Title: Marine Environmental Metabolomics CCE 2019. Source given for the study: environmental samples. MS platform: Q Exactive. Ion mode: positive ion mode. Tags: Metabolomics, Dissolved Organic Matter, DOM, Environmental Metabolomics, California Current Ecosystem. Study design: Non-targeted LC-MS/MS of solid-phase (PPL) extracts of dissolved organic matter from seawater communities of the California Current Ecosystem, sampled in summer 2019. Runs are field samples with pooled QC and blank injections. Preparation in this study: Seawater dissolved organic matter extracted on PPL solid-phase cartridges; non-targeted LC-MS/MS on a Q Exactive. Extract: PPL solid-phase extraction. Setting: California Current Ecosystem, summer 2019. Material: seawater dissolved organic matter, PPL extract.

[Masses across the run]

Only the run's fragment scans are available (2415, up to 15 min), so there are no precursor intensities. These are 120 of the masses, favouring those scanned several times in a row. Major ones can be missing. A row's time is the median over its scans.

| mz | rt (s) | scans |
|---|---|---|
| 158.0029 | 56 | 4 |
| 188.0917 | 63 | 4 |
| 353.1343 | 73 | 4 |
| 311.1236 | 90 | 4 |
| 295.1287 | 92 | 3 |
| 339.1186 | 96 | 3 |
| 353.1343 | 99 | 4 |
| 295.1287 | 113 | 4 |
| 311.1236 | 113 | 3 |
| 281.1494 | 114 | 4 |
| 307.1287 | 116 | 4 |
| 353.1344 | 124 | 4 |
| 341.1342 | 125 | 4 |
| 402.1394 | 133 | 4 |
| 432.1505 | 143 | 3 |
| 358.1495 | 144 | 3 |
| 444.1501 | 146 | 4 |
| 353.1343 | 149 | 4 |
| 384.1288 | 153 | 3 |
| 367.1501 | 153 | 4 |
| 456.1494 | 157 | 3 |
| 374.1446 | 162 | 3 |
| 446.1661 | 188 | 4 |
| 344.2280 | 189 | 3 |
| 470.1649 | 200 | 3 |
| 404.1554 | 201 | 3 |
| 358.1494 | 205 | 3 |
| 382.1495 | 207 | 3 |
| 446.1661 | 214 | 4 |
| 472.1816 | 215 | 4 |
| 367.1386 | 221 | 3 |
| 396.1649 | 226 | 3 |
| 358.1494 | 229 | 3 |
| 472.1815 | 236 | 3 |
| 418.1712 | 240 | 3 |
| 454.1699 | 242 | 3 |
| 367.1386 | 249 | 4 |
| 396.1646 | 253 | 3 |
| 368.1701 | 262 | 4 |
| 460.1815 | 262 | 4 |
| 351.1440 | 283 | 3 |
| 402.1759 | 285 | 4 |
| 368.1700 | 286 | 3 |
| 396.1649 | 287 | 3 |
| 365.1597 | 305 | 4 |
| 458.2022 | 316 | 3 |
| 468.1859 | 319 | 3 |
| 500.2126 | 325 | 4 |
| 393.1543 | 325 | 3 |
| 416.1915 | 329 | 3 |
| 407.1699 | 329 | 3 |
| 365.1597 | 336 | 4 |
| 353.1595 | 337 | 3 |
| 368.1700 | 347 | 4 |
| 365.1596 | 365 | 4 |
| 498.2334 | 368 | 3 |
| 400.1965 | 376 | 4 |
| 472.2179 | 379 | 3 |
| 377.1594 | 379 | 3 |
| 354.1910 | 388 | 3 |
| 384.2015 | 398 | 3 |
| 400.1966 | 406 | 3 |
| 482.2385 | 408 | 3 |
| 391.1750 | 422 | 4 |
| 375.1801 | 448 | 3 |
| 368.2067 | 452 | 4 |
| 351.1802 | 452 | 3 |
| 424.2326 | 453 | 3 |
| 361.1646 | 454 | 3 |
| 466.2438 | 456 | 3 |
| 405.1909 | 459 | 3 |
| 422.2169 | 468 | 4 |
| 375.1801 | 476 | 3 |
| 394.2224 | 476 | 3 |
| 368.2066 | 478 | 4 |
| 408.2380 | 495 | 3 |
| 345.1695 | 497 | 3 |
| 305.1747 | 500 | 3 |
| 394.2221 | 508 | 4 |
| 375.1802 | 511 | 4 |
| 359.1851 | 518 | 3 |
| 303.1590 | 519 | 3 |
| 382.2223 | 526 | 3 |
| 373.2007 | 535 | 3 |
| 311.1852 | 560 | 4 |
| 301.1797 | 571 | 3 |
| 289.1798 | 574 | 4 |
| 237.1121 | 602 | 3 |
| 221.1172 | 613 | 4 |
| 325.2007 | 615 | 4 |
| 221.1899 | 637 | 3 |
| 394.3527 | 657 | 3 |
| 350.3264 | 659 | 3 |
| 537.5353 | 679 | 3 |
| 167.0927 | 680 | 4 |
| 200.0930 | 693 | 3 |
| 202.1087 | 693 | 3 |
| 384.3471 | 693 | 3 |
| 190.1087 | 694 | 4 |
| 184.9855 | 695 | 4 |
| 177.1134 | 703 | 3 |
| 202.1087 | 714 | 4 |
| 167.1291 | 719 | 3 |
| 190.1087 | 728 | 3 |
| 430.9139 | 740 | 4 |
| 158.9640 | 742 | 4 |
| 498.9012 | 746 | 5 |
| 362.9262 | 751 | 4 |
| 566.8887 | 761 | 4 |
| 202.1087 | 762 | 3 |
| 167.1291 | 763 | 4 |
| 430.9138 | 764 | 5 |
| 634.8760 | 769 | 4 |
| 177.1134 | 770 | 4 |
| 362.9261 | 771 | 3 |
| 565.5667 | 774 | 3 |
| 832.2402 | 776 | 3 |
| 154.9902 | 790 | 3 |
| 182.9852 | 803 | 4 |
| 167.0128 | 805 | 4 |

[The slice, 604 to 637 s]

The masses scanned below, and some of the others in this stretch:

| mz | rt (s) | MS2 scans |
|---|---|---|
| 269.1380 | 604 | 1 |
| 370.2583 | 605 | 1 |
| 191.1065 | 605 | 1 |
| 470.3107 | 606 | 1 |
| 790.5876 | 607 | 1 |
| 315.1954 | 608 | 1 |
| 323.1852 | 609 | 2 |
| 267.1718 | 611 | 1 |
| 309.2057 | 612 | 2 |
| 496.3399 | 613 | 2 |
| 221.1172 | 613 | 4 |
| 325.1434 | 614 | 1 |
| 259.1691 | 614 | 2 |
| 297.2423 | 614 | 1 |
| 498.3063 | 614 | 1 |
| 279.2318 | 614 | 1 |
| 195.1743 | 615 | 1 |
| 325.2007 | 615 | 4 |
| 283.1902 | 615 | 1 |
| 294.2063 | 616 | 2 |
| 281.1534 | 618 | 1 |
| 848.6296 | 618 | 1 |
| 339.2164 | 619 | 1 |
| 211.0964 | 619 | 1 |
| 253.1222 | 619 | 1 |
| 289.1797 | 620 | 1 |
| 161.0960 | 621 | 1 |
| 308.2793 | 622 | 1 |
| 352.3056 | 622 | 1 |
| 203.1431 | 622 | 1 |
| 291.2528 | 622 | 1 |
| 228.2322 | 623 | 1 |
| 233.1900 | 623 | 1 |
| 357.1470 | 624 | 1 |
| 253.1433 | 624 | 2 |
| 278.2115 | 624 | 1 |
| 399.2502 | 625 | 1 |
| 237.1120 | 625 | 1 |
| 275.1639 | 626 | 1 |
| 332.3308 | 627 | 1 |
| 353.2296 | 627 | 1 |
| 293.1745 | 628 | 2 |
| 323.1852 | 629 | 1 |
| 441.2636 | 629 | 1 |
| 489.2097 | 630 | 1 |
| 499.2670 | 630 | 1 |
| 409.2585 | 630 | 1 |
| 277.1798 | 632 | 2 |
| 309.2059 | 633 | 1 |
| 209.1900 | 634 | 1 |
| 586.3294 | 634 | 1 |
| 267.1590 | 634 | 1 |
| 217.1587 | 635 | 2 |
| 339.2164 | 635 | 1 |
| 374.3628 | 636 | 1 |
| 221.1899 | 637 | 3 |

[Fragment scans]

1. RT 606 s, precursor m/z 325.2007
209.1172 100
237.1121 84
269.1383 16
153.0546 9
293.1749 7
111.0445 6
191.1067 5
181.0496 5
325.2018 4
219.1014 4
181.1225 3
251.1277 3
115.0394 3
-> Ion C18H29O5+, likely [M+H]+ of C18H28O5; structure open. Confidence 0.84.
Peak assignments:
- m/z 325.2018 C18H29O5+ (precursor)
- m/z 293.1749 C17H25O4+ (CH4O lost)
- m/z 269.1383 C14H21O5+ (C4H8 lost)
- m/z 237.1121 C13H17O4+ (C5H12O lost)
- m/z 209.1172 C12H17O3+
- m/z 191.1067 C12H15O2+
- m/z 181.0496 C9H9O4+
- m/z 153.0546 C8H9O3+
- m/z 111.0445 C6H7O2+

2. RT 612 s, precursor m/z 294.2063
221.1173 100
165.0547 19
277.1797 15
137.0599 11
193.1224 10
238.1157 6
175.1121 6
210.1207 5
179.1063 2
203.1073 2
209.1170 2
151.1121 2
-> Ion formula C17H28NO3+; adduct and structure open. Confidence 1.00.
Peak assignments:
- m/z 277.1797 C17H25O3+ (NH3 lost)
- m/z 221.1173 C13H17O3+ (C4H11N lost)
- m/z 193.1224 C12H17O2+
- m/z 175.1121 C12H15O+
- m/z 165.0547 C9H9O3+
- m/z 137.0599 C8H9O2+

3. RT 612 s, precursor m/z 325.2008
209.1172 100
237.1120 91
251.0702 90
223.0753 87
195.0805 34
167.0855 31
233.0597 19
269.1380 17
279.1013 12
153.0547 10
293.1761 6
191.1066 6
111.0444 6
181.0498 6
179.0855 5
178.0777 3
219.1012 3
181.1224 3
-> Ion formula probably C18H29O5+. A better scan would help confirm this. Much of the strong signal is not assigned to this ion.

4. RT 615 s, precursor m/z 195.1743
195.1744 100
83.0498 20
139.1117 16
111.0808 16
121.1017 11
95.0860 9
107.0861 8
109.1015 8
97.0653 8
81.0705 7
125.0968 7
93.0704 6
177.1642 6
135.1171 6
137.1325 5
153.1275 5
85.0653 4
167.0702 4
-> Ion C13H23O+, likely [M+H]+ of C13H22O; structure open. Confidence 0.75.
Ranked candidates for C13H22O [M+H]+:
- 3-octylcyclopent-2-en-1-one, CCCCCCCCC1=CC(=O)CC1: 0.14
- 3-heptylcyclohex-2-en-1-one, CCCCCCCC1=CC(=O)CCC1: 0.07
- 2-octylcyclopent-2-en-1-one, CCCCCCCCC1=CCCC1=O: 0.05
- 4-heptylcyclohex-3-en-1-one, CCCCCCCC1=CCC(=O)CC1: 0.03
- other: 0.71
Peak assignments:
- m/z 195.1744 C13H23O+ (precursor)
- m/z 177.1642 C13H21+ (H2O lost)
- m/z 153.1275 C10H17O+ (C3H6 lost)
- m/z 139.1117 C9H15O+ (C4H8 lost)
- m/z 137.1325 C10H17+ (C3H6O lost)
- m/z 135.1171 C10H15+ (C3H8O lost)
- m/z 125.0968 C8H13O+ (C5H10 lost)
- m/z 121.1017 C9H13+ (C4H10O lost)
- m/z 111.0808 C7H11O+ (C6H12 lost)
- m/z 109.1015 C8H13+ (C5H10O lost)
- m/z 107.0861 C8H11+ (C5H12O lost)
- m/z 97.0653 C6H9O+ (C7H14 lost)
- m/z 95.0860 C7H11+
- m/z 93.0704 C7H9+
- m/z 85.0653 C5H9O+
- m/z 83.0498 C5H7O+
- m/z 81.0705 C6H9+

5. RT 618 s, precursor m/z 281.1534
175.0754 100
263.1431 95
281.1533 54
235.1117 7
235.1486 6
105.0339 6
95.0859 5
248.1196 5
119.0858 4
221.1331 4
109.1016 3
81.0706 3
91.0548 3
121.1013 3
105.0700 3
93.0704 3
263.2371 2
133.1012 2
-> Ion C19H21O2+, likely [M+H]+ of C19H20O2; structure open. Confidence 0.81.
Peak assignments:
- m/z 281.1533 C19H21O2+ (precursor)
- m/z 263.1431 C19H19O+ (H2O lost)
- m/z 235.1486 C18H19+ (CH2O2 lost)
- m/z 235.1117 C17H15O+ (C2H6O lost)
- m/z 221.1331 C17H17+ (C2H4O2 lost)
- m/z 175.0754 C11H11O2+
- m/z 119.0858 C9H11+
- m/z 105.0339 C7H5O+
- m/z 95.0859 C7H11+

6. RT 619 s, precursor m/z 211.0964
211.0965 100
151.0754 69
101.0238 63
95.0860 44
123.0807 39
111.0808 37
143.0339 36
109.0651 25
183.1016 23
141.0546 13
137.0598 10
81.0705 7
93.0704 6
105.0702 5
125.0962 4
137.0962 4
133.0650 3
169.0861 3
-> Ion formula C11H15O4+; adduct and structure open. Confidence 1.00.
Peak assignments:
- m/z 211.0965 C11H15O4+ (precursor)
- m/z 183.1016 C10H15O3+ (CO lost)
- m/z 169.0861 C9H13O3+ (C2H2O lost)
- m/z 151.0754 C9H11O2+ (C2H4O2 lost)
- m/z 143.0339 C6H7O4+ (C5H8 lost)
- m/z 141.0546 C7H9O3+ (C4H6O lost)
- m/z 137.0962 C9H13O+ (C2H2O3 lost)
- m/z 137.0598 C8H9O2+ (C3H6O2 lost)
- m/z 133.0650 C9H9O+ (C2H6O3 lost)
- m/z 125.0962 C8H13O+ (C3H2O3 lost)
- m/z 123.0807 C8H11O+ (C3H4O3 lost)
- m/z 111.0808 C7H11O+
- m/z 109.0651 C7H9O+
- m/z 105.0702 C8H9+
- m/z 101.0238 C4H5O3+
- m/z 95.0860 C7H11+
- m/z 93.0704 C7H9+
- m/z 81.0705 C6H9+

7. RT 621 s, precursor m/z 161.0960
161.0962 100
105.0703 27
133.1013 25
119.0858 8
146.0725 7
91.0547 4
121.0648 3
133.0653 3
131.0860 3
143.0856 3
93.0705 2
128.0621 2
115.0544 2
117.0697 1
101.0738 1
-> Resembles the [M+H]+ spectrum of 4-Phenyl-3-buten-2-one (CC(=O)C=Cc1ccccc1, m/z 147.0804); the precursor differs by +CH2. 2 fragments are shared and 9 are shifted. Ion C11H13O+, neutral C11H12O. Reads as one more CH2 (methylated form or homolog). The scaffold is a hypothesis.
Peak assignments:
- m/z 161.0962 C11H13O+ (precursor)
- m/z 146.0725 C10H10O+•
- m/z 143.0856 C11H11+ (H2O lost)
- m/z 133.1013 C10H13+ (CO lost)
- m/z 131.0860 C10H11+ (CH2O lost)
- m/z 121.0648 C8H9O+ (C3H4 lost)
- m/z 119.0858 C9H11+ (C2H2O lost)
- m/z 117.0697 C9H9+ (C2H4O lost)
- m/z 115.0544 C9H7+ (C2H6O lost)
- m/z 105.0703 C8H9+ (C3H4O lost)
- m/z 93.0705 C7H9+ (C4H4O lost)
- m/z 91.0547 C7H7+ (C4H6O lost)

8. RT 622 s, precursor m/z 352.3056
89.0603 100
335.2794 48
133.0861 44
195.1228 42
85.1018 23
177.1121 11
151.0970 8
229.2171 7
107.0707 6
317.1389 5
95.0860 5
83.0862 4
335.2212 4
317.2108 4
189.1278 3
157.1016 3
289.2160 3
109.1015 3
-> Ion C18H42NO5+, likely [M+NH4]+ of C18H38O5; structure open. Confidence 0.97. Class: Organooxygen compounds.
Ranked candidates for C18H38O5 [M+NH4]+:
- 2-[2-[2-(2-decoxyethoxy)ethoxy]ethoxy]ethanol, CCCCCCCCCCOCCOCCOCCOCCO: 0.37
- 2-[2-[2-[2-(8-methylnonoxy)ethoxy]ethoxy]ethoxy]ethanol, CC(C)CCCCCCCOCCOCCOCCOCCO: 0.05
- other: 0.58
Peak assignments:
- m/z 335.2794 C18H39O5+ (NH3 lost)
- m/z 195.1228 C8H19O5+
- m/z 151.0970 C6H15O4+
- m/z 107.0707 C4H11O3+
- m/z 95.0860 C7H11+
- m/z 85.1018 C6H13+

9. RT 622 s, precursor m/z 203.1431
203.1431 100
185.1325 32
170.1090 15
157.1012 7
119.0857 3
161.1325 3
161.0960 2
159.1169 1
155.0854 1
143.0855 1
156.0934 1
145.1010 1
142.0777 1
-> Ion formula C14H19O+; adduct and structure open. Confidence 1.00.
Peak assignments:
- m/z 203.1431 C14H19O+ (precursor)
- m/z 185.1325 C14H17+ (H2O lost)
- m/z 170.1090 C13H14+•
- m/z 161.1325 C12H17+ (C2H2O lost)
- m/z 161.0960 C11H13O+ (C3H6 lost)
- m/z 157.1012 C12H13+ (C2H6O lost)
- m/z 119.0857 C9H11+ (C5H8O lost)

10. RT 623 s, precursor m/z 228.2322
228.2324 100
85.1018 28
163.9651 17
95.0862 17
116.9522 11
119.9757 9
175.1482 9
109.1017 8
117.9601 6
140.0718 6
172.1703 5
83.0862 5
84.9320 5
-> Ion C14H30NO+, likely [M+H]+ of C14H29NO; structure open. Confidence 0.92.
Ranked candidates for C14H29NO [M+H]+:
- Tetradecanamide, CCCCCCCCCCCCCC(N)=O: 0.14
- N-dodecylacetamide, CCCCCCCCCCCCNC(C)=O: 0.03
- other: 0.83
Peak assignments:
- m/z 228.2324 C14H30NO+ (precursor)
- m/z 172.1703 C10H22NO+ (C4H8 lost)
- m/z 109.1017 C8H13+
- m/z 95.0862 C7H11+
- m/z 85.1018 C6H13+
- m/z 83.0862 C6H11+

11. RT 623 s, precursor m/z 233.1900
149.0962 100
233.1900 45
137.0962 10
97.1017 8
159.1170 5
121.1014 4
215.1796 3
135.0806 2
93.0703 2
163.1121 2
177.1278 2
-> Ion formula C16H25O+; adduct and structure open. Confidence 0.99.
Peak assignments:
- m/z 233.1900 C16H25O+ (precursor)
- m/z 159.1170 C12H15+ (C4H10O lost)
- m/z 149.0962 C10H13O+ (C6H12 lost)
- m/z 137.0962 C9H13O+ (C7H12 lost)
- m/z 97.1017 C7H13+

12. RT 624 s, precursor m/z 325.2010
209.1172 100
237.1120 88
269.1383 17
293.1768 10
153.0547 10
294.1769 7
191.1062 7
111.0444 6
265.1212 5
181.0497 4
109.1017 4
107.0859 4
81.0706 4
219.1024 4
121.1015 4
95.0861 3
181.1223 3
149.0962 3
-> Ion C18H29O5+, likely [M+H]+ of C18H28O5; structure open. Confidence 0.82.
Peak assignments:
- m/z 293.1768 C17H25O4+ (CH4O lost)
- m/z 269.1383 C14H21O5+ (C4H8 lost)
- m/z 237.1120 C13H17O4+ (C5H12O lost)
- m/z 209.1172 C12H17O3+
- m/z 181.0497 C9H9O4+
- m/z 153.0547 C8H9O3+
- m/z 111.0444 C6H7O2+
- m/z 109.1017 C8H13+
- m/z 107.0859 C8H11+
- m/z 81.0706 C6H9+

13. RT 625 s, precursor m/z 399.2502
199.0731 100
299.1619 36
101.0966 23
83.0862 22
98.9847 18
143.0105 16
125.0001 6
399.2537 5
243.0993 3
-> Level 2: Tri(butoxyethyl)phosphate | C18H39O7P | [M+H]+ | CCCCOCCOP(=O)(OCCOCCCC)OCCOCCCC. Class: Organic acids and derivatives > Organic phosphoric acids and derivatives.
Peak assignments:
- m/z 399.2537 C18H40O7P+ (precursor)
- m/z 299.1619 C12H28O6P+
- m/z 243.0993 C8H20O6P+
- m/z 199.0731 C6H16O5P+
- m/z 143.0105 C2H8O5P+
- m/z 125.0001 C2H6O4P+
- m/z 101.0966 C6H13O+
- m/z 98.9847 H4O4P+
- m/z 83.0862 C6H11+

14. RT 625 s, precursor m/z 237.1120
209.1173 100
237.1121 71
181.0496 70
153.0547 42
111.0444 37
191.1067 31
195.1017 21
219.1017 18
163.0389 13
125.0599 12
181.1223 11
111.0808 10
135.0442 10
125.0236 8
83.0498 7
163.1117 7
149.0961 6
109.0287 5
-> Ion formula C13H17O4+; adduct and structure open. Confidence 0.99.
Peak assignments:
- m/z 237.1121 C13H17O4+ (precursor)
- m/z 219.1017 C13H15O3+ (H2O lost)
- m/z 209.1173 C12H17O3+ (CO lost)
- m/z 195.1017 C11H15O3+ (C2H2O lost)
- m/z 191.1067 C12H15O2+ (CH2O2 lost)
- m/z 181.1223 C11H17O2+ (C2O2 lost)
- m/z 181.0496 C9H9O4+ (C4H8 lost)
- m/z 163.1117 C11H15O+ (C2H2O3 lost)
- m/z 163.0389 C9H7O3+ (C4H10O lost)
- m/z 153.0547 C8H9O3+ (C5H8O lost)
- m/z 149.0961 C10H13O+ (C3H4O3 lost)
- m/z 135.0442 C8H7O2+
- m/z 125.0599 C7H9O2+
- m/z 125.0236 C6H5O3+
- m/z 111.0808 C7H11O+
- m/z 111.0444 C6H7O2+
- m/z 109.0287 C6H5O2+
- m/z 83.0498 C5H7O+

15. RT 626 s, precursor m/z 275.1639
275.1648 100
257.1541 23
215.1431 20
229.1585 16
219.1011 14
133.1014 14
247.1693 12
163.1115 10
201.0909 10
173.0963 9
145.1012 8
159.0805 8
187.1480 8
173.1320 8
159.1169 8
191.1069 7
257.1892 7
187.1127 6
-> Ion formula C17H23O3+; adduct and structure open. Confidence 1.00.
Peak assignments:
- m/z 275.1648 C17H23O3+ (precursor)
- m/z 257.1541 C17H21O2+ (H2O lost)
- m/z 247.1693 C16H23O2+ (CO lost)
- m/z 229.1585 C16H21O+ (CH2O2 lost)
- m/z 215.1431 C15H19O+ (C2H4O2 lost)
- m/z 201.0909 C13H13O2+ (C4H10O lost)
- m/z 191.1069 C12H15O2+ (C5H8O lost)
- m/z 187.1480 C14H19+ (C3H4O3 lost)
- m/z 187.1127 C13H15O+ (C4H8O2 lost)
- m/z 173.0963 C12H13O+
- m/z 163.1115 C11H15O+
- m/z 159.1169 C12H15+
- m/z 159.0805 C11H11O+
- m/z 145.1012 C11H13+
- m/z 133.1014 C10H13+

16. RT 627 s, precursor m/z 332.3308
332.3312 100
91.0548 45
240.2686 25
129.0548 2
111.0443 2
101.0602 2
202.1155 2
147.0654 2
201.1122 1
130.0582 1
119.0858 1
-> Benzyl-dimethyl-tetradecylammonium, CCCCCCCCCCCCCC[N+](C)(C)Cc1ccccc1 or a close isomer (C23H42N, [M]+). Confidence 0.96. Class: Benzene and substituted derivatives.
Peak assignments:
- m/z 332.3312 C23H42N+ (precursor)
- m/z 240.2686 C16H34N+ (C7H8 lost)
- m/z 91.0548 C7H7+

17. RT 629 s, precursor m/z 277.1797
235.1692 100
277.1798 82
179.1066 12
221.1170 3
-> Ion formula C17H25O3+; adduct and structure open. Confidence 0.99.
Peak assignments:
- m/z 277.1798 C17H25O3+ (precursor)
- m/z 235.1692 C15H23O2+ (C2H2O lost)
- m/z 179.1066 C11H15O2+ (C6H10O lost)

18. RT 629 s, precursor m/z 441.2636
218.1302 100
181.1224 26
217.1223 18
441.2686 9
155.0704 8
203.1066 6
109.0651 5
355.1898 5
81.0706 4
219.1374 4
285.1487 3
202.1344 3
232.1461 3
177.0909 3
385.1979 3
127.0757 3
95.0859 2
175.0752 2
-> Ion formula C27H37O5+; adduct and structure open. Confidence 0.91.
Peak assignments:
- m/z 441.2686 C27H37O5+ (precursor)
- m/z 218.1302 C14H18O2+•
- m/z 217.1223 C14H17O2+
- m/z 203.1066 C13H15O2+
- m/z 181.1224 C11H17O2+
- m/z 155.0704 C8H11O3+
- m/z 109.0651 C7H9O+
- m/z 81.0706 C6H9+

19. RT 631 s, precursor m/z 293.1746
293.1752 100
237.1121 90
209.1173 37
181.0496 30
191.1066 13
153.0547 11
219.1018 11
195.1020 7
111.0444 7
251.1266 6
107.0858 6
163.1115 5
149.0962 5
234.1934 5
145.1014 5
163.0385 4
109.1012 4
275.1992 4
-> Ion formula C17H25O4+; adduct and structure open. Confidence 0.99.
Peak assignments:
- m/z 293.1752 C17H25O4+ (precursor)
- m/z 237.1121 C13H17O4+ (C4H8 lost)
- m/z 219.1018 C13H15O3+ (C4H10O lost)
- m/z 209.1173 C12H17O3+ (C5H8O lost)
- m/z 195.1020 C11H15O3+ (C6H10O lost)
- m/z 191.1066 C12H15O2+
- m/z 181.0496 C9H9O4+
- m/z 163.1115 C11H15O+
- m/z 163.0385 C9H7O3+
- m/z 153.0547 C8H9O3+
- m/z 149.0962 C10H13O+
- m/z 145.1014 C11H13+
- m/z 111.0444 C6H7O2+
- m/z 109.1012 C8H13+
- m/z 107.0858 C8H11+

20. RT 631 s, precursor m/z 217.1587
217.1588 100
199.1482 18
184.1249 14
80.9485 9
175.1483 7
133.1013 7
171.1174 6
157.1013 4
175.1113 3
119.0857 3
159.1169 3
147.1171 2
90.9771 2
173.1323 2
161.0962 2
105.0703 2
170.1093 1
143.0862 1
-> Ion formula C15H21O+; adduct and structure open. Confidence 1.00.
Peak assignments:
- m/z 217.1588 C15H21O+ (precursor)
- m/z 199.1482 C15H19+ (H2O lost)
- m/z 184.1249 C14H16+•
- m/z 175.1483 C13H19+ (C2H2O lost)
- m/z 173.1323 C13H17+ (C2H4O lost)
- m/z 171.1174 C13H15+ (C2H6O lost)
- m/z 161.0962 C11H13O+ (C4H8 lost)
- m/z 159.1169 C12H15+ (C3H6O lost)
- m/z 157.1013 C12H13+ (C3H8O lost)
- m/z 147.1171 C11H15+ (C4H6O lost)
- m/z 143.0862 C11H11+ (C4H10O lost)
- m/z 133.1013 C10H13+ (C5H8O lost)
- m/z 119.0857 C9H11+ (C6H10O lost)
- m/z 105.0703 C8H9+

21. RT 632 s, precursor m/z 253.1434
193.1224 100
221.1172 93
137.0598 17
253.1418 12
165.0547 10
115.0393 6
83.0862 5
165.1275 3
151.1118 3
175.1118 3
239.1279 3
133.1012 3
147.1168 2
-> Ion C14H21O4+, likely [M+H]+ of C14H20O4; structure open. Confidence 0.98.
Ranked candidates for C14H20O4 [M+H]+:
- COC(=O)CCC(=O)C1=C(C)C(=O)CCC1(C)C (in silico): 0.09
- COC(=O)C1(C)CC2C(=O)CC1(C)C(=O)C2(C)C: 0.07
- other: 0.84
Peak assignments:
- m/z 253.1418 C14H21O4+ (precursor)
- m/z 221.1172 C13H17O3+ (CH4O lost)
- m/z 193.1224 C12H17O2+ (C2H4O2 lost)
- m/z 165.0547 C9H9O3+ (C5H12O lost)
- m/z 137.0598 C8H9O2+
- m/z 115.0393 C5H7O3+
- m/z 83.0862 C6H11+

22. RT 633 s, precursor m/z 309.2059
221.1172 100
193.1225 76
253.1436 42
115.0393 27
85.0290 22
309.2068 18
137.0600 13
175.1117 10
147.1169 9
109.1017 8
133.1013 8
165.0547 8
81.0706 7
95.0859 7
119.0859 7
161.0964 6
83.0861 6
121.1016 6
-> Ion C18H29O4+, likely [M+H]+ of C18H28O4; structure open. Confidence 0.85.
Peak assignments:
- m/z 309.2068 C18H29O4+ (precursor)
- m/z 253.1436 C14H21O4+ (C4H8 lost)
- m/z 221.1172 C13H17O3+ (C5H12O lost)
- m/z 193.1225 C12H17O2+
- m/z 175.1117 C12H15O+
- m/z 165.0547 C9H9O3+
- m/z 161.0964 C11H13O+
- m/z 147.1169 C11H15+
- m/z 137.0600 C8H9O2+
- m/z 133.1013 C10H13+
- m/z 121.1016 C9H13+
- m/z 119.0859 C9H11+
- m/z 115.0393 C5H7O3+
- m/z 109.1017 C8H13+
- m/z 95.0859 C7H11+
- m/z 85.0290 C4H5O2+
- m/z 83.0861 C6H11+
- m/z 81.0706 C6H9+

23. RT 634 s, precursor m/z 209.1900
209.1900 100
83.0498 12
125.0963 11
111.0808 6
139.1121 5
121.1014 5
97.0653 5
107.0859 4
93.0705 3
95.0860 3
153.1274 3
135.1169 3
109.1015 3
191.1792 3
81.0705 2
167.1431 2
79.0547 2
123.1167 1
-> Ion formula C14H25O+; adduct and structure open. Confidence 1.00.
Peak assignments:
- m/z 209.1900 C14H25O+ (precursor)
- m/z 191.1792 C14H23+ (H2O lost)
- m/z 167.1431 C11H19O+ (C3H6 lost)
- m/z 153.1274 C10H17O+ (C4H8 lost)
- m/z 139.1121 C9H15O+ (C5H10 lost)
- m/z 135.1169 C10H15+ (C4H10O lost)
- m/z 125.0963 C8H13O+ (C6H12 lost)
- m/z 123.1167 C9H15+ (C5H10O lost)
- m/z 121.1014 C9H13+ (C5H12O lost)
- m/z 111.0808 C7H11O+ (C7H14 lost)
- m/z 109.1015 C8H13+
- m/z 107.0859 C8H11+
- m/z 97.0653 C6H9O+
- m/z 95.0860 C7H11+
- m/z 93.0705 C7H9+
- m/z 83.0498 C5H7O+
- m/z 81.0705 C6H9+
- m/z 79.0547 C6H7+

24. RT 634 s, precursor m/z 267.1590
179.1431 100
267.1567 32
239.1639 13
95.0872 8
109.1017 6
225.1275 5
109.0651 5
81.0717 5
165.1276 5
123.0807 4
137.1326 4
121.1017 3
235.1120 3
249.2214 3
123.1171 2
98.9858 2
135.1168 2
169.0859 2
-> Ion formula C15H23O4+; adduct and structure open. Confidence 0.99.
Peak assignments:
- m/z 179.1431 C12H19O+ (C3H4O3 lost)
- m/z 165.1276 C11H17O+
- m/z 137.1326 C10H17+
- m/z 123.0807 C8H11O+
- m/z 109.1017 C8H13+
- m/z 109.0651 C7H9O+

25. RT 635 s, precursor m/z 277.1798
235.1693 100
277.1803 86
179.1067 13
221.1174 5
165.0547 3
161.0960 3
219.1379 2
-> Ion formula C17H25O3+; adduct and structure open. Confidence 1.00.
Ranked candidates for C17H24O3 [M+H]+:
- CC(=O)OC=C1C=C(C(C)(C)C)C(=O)C(C(C)(C)C)=C1: 0.14
- (3,6-ditert-butyl-2-formylphenyl) acetate, CC(=O)Oc1c(C(C)(C)C)ccc(C(C)(C)C)c1C=O: 0.03
- other: 0.83
Peak assignments:
- m/z 277.1803 C17H25O3+ (precursor)
- m/z 235.1693 C15H23O2+ (C2H2O lost)
- m/z 221.1174 C13H17O3+ (C4H8 lost)
- m/z 179.1067 C11H15O2+ (C6H10O lost)

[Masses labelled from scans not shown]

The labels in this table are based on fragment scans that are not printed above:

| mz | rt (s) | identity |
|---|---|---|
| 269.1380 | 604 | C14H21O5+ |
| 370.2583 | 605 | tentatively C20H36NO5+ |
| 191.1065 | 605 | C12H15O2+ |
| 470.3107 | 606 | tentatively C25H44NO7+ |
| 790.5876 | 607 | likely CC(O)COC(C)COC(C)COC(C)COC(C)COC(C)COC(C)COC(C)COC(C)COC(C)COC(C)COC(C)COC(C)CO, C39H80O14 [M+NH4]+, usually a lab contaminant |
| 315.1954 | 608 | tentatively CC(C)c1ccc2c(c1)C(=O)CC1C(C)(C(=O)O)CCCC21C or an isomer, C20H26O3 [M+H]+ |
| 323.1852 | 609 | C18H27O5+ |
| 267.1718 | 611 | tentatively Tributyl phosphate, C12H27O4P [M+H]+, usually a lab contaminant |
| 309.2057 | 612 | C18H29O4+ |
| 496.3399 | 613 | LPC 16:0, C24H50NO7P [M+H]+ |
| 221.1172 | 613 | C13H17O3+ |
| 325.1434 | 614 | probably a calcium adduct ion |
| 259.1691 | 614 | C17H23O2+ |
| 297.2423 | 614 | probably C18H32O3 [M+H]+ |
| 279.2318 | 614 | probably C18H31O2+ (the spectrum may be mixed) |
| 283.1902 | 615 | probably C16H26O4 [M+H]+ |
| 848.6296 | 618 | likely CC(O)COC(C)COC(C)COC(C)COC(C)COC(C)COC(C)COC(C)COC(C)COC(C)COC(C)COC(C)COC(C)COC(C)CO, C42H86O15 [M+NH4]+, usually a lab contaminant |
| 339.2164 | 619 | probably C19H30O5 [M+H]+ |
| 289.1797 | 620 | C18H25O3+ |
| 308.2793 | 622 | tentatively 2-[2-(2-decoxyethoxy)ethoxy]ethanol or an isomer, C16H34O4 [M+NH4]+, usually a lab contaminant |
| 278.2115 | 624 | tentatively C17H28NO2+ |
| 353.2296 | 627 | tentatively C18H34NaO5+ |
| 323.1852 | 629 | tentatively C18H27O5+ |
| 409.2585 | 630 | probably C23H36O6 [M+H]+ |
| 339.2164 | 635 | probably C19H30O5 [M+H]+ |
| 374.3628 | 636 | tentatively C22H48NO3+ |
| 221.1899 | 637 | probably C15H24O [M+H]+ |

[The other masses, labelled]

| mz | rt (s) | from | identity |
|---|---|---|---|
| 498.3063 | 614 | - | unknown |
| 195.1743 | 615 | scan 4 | probably C13H22O [M+H]+ |
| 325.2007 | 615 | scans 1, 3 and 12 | probably C18H28O5 [M+H]+ |
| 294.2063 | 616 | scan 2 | C17H28NO3+ |
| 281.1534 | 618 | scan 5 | probably C19H20O2 [M+H]+ |
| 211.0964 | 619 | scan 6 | C11H15O4+ |
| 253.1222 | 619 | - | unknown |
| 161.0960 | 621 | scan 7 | probably C11H12O [M+H]+ |
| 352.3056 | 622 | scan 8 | probably C18H38O5 [M+NH4]+ |
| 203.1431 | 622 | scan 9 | C14H19O+ |
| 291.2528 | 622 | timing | probably [M+H]+ of the molecule that gives 308.2793 (tentatively 2-[2-(2-decoxyethoxy)ethoxy]ethanol or an isomer), usually a lab contaminant |
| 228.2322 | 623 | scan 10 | probably C14H29NO [M+H]+ |
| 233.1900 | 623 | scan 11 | C16H25O+ |
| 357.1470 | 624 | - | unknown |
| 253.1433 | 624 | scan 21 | probably C14H20O4 [M+H]+ |
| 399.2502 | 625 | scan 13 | putatively Tri(butoxyethyl)phosphate, C18H39O7P [M+H]+, usually a lab contaminant |
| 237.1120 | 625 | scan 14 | C13H17O4+ |
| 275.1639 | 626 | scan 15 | C17H23O3+ |
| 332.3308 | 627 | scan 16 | Benzyl-dimethyl-tetradecylammonium or an isomer, C23H42N [M]+, usually a lab contaminant |
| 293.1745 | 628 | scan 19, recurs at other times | C17H25O4+ (perhaps background, or a peak's tail) |
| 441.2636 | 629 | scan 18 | C27H37O5+ |
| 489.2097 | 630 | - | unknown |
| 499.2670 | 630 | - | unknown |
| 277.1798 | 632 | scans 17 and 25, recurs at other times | C17H25O3+ (perhaps background, or a peak's tail) |
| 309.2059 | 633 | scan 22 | probably C18H28O4 [M+H]+ |
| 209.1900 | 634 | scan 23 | C14H25O+ |
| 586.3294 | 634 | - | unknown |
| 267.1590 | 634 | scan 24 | C15H23O4+ |
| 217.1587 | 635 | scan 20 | C15H21O+ |

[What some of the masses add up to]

- At 622 s, 2 masses probably come from one molecule, tentatively 2-[2-(2-decoxyethoxy)ethoxy]ethanol or an isomer (C16H34O4), usually a lab contaminant: 308.2793 [M+NH4]+ and 291.2528 [M+H]+.